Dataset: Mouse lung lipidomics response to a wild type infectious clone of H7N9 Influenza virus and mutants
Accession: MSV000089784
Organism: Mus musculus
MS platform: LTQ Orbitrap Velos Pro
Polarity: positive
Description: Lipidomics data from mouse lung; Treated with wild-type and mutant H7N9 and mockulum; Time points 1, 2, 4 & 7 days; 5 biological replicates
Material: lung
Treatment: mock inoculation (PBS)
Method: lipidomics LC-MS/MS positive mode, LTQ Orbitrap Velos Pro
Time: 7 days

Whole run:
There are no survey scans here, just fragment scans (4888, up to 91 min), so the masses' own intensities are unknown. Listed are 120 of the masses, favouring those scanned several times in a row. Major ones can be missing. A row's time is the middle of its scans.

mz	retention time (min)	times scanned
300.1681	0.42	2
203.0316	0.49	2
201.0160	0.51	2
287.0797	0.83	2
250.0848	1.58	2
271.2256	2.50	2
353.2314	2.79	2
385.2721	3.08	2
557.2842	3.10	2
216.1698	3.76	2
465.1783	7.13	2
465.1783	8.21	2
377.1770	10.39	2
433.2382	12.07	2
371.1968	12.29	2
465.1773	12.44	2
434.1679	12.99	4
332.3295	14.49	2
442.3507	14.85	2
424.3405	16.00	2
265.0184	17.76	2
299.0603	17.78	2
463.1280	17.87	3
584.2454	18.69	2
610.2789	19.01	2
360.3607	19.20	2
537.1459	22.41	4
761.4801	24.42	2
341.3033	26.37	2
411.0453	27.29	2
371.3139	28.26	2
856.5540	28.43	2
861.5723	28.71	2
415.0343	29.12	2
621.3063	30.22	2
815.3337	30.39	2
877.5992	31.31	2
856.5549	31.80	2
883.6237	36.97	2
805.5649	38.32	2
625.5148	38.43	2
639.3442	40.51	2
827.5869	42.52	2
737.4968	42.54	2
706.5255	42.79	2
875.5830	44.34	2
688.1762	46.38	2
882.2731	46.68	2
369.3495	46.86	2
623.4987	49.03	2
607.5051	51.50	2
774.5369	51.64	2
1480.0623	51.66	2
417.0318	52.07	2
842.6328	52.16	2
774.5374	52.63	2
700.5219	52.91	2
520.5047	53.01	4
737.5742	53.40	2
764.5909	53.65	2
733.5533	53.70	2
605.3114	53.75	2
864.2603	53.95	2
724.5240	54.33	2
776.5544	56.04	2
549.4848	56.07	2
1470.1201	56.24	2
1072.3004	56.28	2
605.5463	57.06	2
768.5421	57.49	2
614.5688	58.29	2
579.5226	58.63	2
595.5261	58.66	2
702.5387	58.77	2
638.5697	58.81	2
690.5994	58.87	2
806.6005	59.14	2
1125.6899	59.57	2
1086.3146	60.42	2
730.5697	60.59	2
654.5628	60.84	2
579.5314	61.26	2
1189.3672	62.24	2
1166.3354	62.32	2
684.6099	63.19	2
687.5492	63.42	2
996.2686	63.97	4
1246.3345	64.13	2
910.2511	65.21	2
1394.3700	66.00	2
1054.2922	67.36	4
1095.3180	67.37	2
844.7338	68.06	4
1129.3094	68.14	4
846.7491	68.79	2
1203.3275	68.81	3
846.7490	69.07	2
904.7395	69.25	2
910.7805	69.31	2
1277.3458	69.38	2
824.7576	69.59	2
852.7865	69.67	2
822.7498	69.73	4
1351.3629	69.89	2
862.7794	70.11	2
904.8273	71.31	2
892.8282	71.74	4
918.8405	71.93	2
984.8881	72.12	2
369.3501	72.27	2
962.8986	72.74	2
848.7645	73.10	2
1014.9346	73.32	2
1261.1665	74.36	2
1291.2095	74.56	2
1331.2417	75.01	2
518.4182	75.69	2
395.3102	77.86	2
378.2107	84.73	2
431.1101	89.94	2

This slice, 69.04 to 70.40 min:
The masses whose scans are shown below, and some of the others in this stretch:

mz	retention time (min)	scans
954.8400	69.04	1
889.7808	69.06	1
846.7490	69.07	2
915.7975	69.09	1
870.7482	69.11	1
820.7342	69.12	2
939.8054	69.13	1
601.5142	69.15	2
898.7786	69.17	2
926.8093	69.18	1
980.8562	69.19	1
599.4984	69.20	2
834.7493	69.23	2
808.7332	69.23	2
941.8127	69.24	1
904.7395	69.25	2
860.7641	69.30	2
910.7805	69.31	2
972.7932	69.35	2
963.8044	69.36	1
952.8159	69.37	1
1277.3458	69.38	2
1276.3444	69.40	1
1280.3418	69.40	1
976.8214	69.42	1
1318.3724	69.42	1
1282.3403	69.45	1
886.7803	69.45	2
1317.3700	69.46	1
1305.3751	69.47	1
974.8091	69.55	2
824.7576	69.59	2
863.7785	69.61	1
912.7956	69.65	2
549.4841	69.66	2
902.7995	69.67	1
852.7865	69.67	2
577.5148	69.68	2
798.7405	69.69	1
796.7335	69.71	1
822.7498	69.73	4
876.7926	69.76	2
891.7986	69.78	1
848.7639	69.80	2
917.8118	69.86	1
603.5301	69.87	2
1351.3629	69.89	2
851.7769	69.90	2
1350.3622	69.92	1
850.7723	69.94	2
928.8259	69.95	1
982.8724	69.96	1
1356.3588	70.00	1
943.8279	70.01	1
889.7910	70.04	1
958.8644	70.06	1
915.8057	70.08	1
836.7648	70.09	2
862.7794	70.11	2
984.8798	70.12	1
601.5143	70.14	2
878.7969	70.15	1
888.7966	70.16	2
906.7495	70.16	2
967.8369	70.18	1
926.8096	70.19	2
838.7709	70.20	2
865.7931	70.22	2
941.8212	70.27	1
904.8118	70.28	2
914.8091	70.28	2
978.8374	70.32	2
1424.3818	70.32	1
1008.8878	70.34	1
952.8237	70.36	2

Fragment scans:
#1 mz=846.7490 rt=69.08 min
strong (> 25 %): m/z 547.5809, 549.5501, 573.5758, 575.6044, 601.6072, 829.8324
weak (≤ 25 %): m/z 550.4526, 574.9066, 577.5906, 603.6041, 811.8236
Composition C53H100NO6+; not identified further. This scan alone may not settle the call.

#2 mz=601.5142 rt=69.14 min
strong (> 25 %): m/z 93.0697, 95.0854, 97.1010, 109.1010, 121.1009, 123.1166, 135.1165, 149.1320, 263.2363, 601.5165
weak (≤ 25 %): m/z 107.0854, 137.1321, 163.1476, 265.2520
Ion C39H69O4+, likely [M+H-H2O]+ of C39H70O5; structure open.
Fragment ions:
601.5165 = precursor
265.2520 = C18H33O+
263.2363 = C18H31O+
163.1476 = C12H19+
149.1320 = C11H17+
137.1321 = C10H17+
135.1165 = C10H15+
123.1166 = C9H15+
121.1009 = C9H13+
109.1010 = C8H13+
107.0854 = C8H11+
97.1010 = C7H13+
95.0854 = C7H11+
93.0697 = C7H9+

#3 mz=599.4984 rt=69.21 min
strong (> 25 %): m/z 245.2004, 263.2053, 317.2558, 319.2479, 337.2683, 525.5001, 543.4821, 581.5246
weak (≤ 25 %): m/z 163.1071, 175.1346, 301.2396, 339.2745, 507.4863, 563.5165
Best ion formula, uncertain: C39H67O4+. This scan alone may not settle the call. Much of the strong signal is not assigned to this ion.

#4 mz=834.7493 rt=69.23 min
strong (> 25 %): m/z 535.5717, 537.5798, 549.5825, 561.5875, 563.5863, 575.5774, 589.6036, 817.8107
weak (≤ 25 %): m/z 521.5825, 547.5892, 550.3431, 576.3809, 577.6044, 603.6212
Composition C52H100NO6+; not identified further. This scan alone may not settle the call.

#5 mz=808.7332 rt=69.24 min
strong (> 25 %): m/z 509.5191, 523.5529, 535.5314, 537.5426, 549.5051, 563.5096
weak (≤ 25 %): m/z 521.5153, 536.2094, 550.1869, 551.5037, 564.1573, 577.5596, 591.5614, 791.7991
Best ion formula, uncertain: C50H98NO6+.

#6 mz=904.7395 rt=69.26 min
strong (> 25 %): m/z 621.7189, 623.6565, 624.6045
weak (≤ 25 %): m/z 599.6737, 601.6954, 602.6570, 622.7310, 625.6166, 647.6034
Best ion formula, uncertain: C57H100NaO6+. The selected precursor is its M+1 isotope peak.

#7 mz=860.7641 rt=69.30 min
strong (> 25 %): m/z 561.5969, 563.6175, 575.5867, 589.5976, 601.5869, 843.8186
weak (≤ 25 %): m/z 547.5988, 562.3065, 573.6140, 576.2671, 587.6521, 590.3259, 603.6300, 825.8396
Best ion formula, uncertain: C54H102NO6+.

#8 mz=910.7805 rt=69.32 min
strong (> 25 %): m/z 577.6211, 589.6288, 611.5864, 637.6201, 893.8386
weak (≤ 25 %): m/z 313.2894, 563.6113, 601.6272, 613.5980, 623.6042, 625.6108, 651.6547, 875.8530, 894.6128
Best ion formula, uncertain: C58H104NO6+.

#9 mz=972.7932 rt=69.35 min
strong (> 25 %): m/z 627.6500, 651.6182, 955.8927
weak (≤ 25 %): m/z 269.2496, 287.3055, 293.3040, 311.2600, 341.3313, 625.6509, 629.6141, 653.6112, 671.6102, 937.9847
Composition C63H106NO6+; not identified further. This scan alone may not settle the call.

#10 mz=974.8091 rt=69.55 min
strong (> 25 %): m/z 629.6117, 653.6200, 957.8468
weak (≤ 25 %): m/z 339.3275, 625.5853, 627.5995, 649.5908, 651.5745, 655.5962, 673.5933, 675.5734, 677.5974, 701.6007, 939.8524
Best ion formula, uncertain: C63H108NO6+.

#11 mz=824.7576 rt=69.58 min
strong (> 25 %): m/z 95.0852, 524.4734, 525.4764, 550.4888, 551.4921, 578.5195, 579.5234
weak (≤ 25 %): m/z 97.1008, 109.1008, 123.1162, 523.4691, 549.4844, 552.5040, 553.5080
Low-mass fragments fit 123.1162 C9H15+, 109.1008 C8H13+, 97.1008 C7H13+, 95.0852 C7H11+.

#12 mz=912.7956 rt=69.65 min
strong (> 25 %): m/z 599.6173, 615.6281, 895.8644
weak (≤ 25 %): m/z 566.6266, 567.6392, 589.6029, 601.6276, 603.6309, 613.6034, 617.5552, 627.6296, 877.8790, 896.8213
Best ion formula, uncertain: C58H106NO6+. Much of the strong signal is not assigned to this ion.

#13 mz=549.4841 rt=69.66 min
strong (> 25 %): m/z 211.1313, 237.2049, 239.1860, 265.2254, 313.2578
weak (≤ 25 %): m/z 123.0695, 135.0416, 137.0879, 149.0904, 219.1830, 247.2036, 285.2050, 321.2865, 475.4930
Composition C35H65O4+; not identified further. This scan alone may not settle the call. Much of the strong signal is not assigned to this ion.

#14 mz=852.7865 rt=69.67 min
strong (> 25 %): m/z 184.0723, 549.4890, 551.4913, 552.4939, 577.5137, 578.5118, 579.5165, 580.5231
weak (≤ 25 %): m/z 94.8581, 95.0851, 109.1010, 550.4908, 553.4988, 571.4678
Low-mass fragments fit 109.1010 C8H13+, 95.0851 C7H11+.

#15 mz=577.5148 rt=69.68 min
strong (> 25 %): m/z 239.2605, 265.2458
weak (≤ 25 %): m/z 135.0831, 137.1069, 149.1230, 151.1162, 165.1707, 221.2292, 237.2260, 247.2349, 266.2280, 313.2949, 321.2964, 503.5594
Composition C37H69O4+; not identified further. This scan alone may not settle the call. Much of the strong signal is not assigned to this ion.

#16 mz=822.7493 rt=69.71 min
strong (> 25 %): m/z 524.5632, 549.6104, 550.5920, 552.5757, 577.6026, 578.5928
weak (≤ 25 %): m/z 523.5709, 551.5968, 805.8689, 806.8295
Best ion formula, uncertain: C51H100NO6+.

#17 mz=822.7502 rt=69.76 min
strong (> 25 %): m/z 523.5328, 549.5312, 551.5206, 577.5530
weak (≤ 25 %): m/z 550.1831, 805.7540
Best ion formula, uncertain: C51H100NO6+. This scan alone may not settle the call.

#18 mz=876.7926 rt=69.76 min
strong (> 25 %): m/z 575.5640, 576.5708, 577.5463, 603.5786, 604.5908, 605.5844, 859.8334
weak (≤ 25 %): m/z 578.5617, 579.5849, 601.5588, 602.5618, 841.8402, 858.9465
Composition C55H106NO6+; not identified further. This scan alone may not settle the call.

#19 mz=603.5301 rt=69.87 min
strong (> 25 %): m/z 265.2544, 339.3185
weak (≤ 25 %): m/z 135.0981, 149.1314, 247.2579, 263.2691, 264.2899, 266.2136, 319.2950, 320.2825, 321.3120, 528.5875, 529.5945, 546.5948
Composition C39H71O4+; not identified further. This scan alone may not settle the call.

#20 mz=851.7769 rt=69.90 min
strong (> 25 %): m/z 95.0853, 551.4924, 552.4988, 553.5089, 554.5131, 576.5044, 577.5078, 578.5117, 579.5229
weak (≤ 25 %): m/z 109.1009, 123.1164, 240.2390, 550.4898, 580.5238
Best ion formula, uncertain: C52H103N2O6+. Another ion of the same compound would help confirm this.
Fragment ions:
578.5117 = C36H68NO4+
554.5131 = C34H68NO4+
552.4988 = C34H66NO4+
123.1164 = C9H15+
109.1009 = C8H13+
95.0853 = C7H11+

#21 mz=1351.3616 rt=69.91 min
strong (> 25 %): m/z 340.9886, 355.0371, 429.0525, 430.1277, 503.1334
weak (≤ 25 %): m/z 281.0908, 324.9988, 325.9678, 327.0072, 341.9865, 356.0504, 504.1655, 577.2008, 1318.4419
Likely siloxane background ion. This scan alone may not settle the call.

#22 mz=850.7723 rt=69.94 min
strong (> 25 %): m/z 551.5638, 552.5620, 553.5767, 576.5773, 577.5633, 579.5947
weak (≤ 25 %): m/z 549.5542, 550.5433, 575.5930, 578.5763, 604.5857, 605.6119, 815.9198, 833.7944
Best ion formula, uncertain: C53H102NO6+. The selected precursor is its M+2 isotope peak.

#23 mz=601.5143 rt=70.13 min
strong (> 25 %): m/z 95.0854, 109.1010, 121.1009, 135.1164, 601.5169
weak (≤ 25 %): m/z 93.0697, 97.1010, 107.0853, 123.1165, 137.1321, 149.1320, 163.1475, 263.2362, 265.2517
Ion C39H69O4+, likely [M+H-H2O]+ of C39H70O5; structure open.
Fragment ions:
601.5169 = precursor
265.2517 = C18H33O+
263.2362 = C18H31O+
163.1475 = C12H19+
149.1320 = C11H17+
137.1321 = C10H17+
135.1164 = C10H15+
123.1165 = C9H15+
121.1009 = C9H13+
109.1010 = C8H13+
107.0853 = C8H11+
97.1010 = C7H13+
95.0854 = C7H11+
93.0697 = C7H9+

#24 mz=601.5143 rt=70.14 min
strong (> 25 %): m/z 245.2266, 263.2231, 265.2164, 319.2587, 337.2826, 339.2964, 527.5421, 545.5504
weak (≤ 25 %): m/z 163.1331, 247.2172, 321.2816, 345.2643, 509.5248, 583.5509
Best ion formula, uncertain: C39H69O4+. This scan alone may not settle the call. Much of the strong signal is not assigned to this ion.

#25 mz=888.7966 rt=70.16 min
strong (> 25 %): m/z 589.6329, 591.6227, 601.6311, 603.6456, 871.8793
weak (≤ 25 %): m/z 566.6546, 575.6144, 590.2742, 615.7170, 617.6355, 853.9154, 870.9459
Composition C56H106NO6+; not identified further. This scan alone may not settle the call.

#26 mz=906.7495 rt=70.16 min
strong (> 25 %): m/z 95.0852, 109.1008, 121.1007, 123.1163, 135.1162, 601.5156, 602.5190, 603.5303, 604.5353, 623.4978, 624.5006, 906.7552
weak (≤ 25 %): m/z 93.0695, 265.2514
Best ion formula, uncertain: C58H100NO6+.
Fragment ions:
906.7552 = precursor
603.5303 = C39H71O4+
601.5156 = C39H69O4+
265.2514 = C18H33O+
135.1162 = C10H15+
123.1163 = C9H15+
121.1007 = C9H13+
109.1008 = C8H13+
95.0852 = C7H11+
93.0695 = C7H9+

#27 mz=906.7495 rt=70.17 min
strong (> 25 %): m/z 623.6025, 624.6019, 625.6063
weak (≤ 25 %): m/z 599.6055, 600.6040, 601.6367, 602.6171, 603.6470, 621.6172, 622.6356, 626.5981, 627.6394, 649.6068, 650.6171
Best ion formula, uncertain: C58H100NO6+.

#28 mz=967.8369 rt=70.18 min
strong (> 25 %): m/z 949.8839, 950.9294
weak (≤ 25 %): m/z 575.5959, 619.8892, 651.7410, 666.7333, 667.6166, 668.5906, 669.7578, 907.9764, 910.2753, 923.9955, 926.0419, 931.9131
Composition C61H111N2O6+; not identified further. Another ion of the same compound would help confirm this. Much of the strong signal is not assigned to this ion.

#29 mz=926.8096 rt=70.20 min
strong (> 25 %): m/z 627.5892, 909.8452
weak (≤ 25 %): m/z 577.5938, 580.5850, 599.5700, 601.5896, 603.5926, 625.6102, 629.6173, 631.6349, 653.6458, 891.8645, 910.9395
Composition C59H108NO6+; not identified further. This scan alone may not settle the call. Much of the strong signal is not assigned to this ion.

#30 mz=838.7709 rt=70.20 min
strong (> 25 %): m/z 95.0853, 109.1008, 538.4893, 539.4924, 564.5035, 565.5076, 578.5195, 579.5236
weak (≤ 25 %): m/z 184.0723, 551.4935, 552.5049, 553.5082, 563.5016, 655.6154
Best ion formula, uncertain: C52H102NO6+. The selected precursor is its M+2 isotope peak.

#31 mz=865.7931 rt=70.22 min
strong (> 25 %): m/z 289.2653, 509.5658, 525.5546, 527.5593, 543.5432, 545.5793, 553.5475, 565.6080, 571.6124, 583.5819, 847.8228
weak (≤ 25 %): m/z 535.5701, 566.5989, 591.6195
Best ion formula, uncertain: C53H105N2O6+. Another ion of the same compound would help confirm this.

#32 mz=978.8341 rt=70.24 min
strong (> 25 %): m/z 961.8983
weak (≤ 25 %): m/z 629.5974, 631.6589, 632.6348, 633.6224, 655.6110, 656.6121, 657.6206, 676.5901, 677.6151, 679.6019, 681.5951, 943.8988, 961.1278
Best ion formula, uncertain: C63H110NO6+. The selected precursor is its M+2 isotope peak.

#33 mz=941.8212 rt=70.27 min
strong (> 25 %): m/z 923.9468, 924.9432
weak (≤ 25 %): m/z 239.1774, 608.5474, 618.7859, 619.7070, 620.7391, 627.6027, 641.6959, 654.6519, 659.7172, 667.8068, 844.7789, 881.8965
Best ion formula, uncertain: C59H109N2O6+. Another ion of the same compound would help confirm this. Much of the strong signal is not assigned to this ion.

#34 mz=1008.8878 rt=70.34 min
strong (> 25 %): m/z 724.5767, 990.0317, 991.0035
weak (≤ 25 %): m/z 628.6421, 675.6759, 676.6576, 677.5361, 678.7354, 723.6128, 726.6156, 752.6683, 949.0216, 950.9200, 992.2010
Best ion formula, uncertain: C65H118NO6+.

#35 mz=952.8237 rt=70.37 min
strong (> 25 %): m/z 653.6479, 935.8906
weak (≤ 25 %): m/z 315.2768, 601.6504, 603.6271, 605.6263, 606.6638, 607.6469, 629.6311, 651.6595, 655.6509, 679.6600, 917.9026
Composition C61H110NO6+; not identified further. This scan alone may not settle the call. Much of the strong signal is not assigned to this ion.

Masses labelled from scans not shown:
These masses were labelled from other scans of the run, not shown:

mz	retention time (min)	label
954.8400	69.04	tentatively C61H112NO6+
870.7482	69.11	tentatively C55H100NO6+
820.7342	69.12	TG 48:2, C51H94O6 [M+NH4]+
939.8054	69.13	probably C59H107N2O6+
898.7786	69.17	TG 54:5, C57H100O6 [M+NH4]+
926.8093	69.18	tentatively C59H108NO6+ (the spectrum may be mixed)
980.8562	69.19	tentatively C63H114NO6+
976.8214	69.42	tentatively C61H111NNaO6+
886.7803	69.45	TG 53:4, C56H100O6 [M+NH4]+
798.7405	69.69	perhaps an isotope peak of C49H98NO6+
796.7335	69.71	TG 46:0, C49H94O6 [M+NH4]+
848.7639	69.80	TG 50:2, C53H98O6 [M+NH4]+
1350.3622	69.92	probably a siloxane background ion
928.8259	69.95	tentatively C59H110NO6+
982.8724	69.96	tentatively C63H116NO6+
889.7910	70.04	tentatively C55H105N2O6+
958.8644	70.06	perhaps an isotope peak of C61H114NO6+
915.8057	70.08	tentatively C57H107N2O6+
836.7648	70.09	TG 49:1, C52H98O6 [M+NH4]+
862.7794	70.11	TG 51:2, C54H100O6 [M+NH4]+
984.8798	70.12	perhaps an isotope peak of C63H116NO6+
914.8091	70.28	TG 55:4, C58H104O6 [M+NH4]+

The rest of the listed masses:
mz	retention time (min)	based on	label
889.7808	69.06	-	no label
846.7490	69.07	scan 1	probably C53H100NO6+
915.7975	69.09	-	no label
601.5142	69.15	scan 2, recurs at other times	probably C39H70O5 [M+H-H2O]+ (perhaps background, or a peak's tail)
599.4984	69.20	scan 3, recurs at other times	tentatively C39H67O4+ (the spectrum may be mixed) (perhaps background, or a peak's tail)
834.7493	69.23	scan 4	probably C52H100NO6+
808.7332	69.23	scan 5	tentatively C50H98NO6+
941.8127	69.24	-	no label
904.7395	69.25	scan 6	perhaps an isotope peak of C57H100NaO6+
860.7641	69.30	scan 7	tentatively C54H102NO6+
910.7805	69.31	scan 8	tentatively C58H104NO6+
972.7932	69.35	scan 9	probably C63H106NO6+
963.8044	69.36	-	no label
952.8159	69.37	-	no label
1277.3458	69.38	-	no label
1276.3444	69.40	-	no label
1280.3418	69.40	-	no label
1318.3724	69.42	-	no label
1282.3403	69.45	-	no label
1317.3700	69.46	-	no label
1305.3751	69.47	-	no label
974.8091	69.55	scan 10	tentatively C63H108NO6+
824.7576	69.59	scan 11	no label
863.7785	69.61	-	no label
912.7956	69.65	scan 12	tentatively C58H106NO6+ (the spectrum may be mixed)
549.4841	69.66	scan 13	probably C35H65O4+ (the spectrum may be mixed)
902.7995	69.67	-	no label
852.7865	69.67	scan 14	no label
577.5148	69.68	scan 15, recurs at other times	probably C37H69O4+ (the spectrum may be mixed) (perhaps background, or a peak's tail)
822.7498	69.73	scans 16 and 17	tentatively C51H100NO6+
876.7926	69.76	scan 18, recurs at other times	probably C55H106NO6+ (perhaps background, or a peak's tail)
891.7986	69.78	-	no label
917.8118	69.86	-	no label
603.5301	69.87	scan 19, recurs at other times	probably C39H71O4+ (perhaps background, or a peak's tail)
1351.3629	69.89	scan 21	probably a siloxane background ion
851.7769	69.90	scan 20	tentatively C52H103N2O6+
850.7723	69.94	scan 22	perhaps an isotope peak of C53H102NO6+
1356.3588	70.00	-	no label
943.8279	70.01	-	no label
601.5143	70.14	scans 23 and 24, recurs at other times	probably C39H70O5 [M+H-H2O]+ (perhaps background, or a peak's tail)
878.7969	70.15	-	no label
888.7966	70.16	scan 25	probably C56H106NO6+
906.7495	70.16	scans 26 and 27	tentatively C58H100NO6+
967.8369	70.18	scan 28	probably C61H111N2O6+ (the spectrum may be mixed)
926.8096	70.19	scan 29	probably C59H108NO6+ (the spectrum may be mixed)
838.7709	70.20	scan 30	perhaps an isotope peak of C52H102NO6+
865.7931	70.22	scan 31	tentatively C53H105N2O6+
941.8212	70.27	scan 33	tentatively C59H109N2O6+ (the spectrum may be mixed)
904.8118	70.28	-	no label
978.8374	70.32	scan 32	perhaps an isotope peak of C63H110NO6+
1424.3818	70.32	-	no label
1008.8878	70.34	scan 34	tentatively C65H118NO6+
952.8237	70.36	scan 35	probably C61H110NO6+ (the spectrum may be mixed)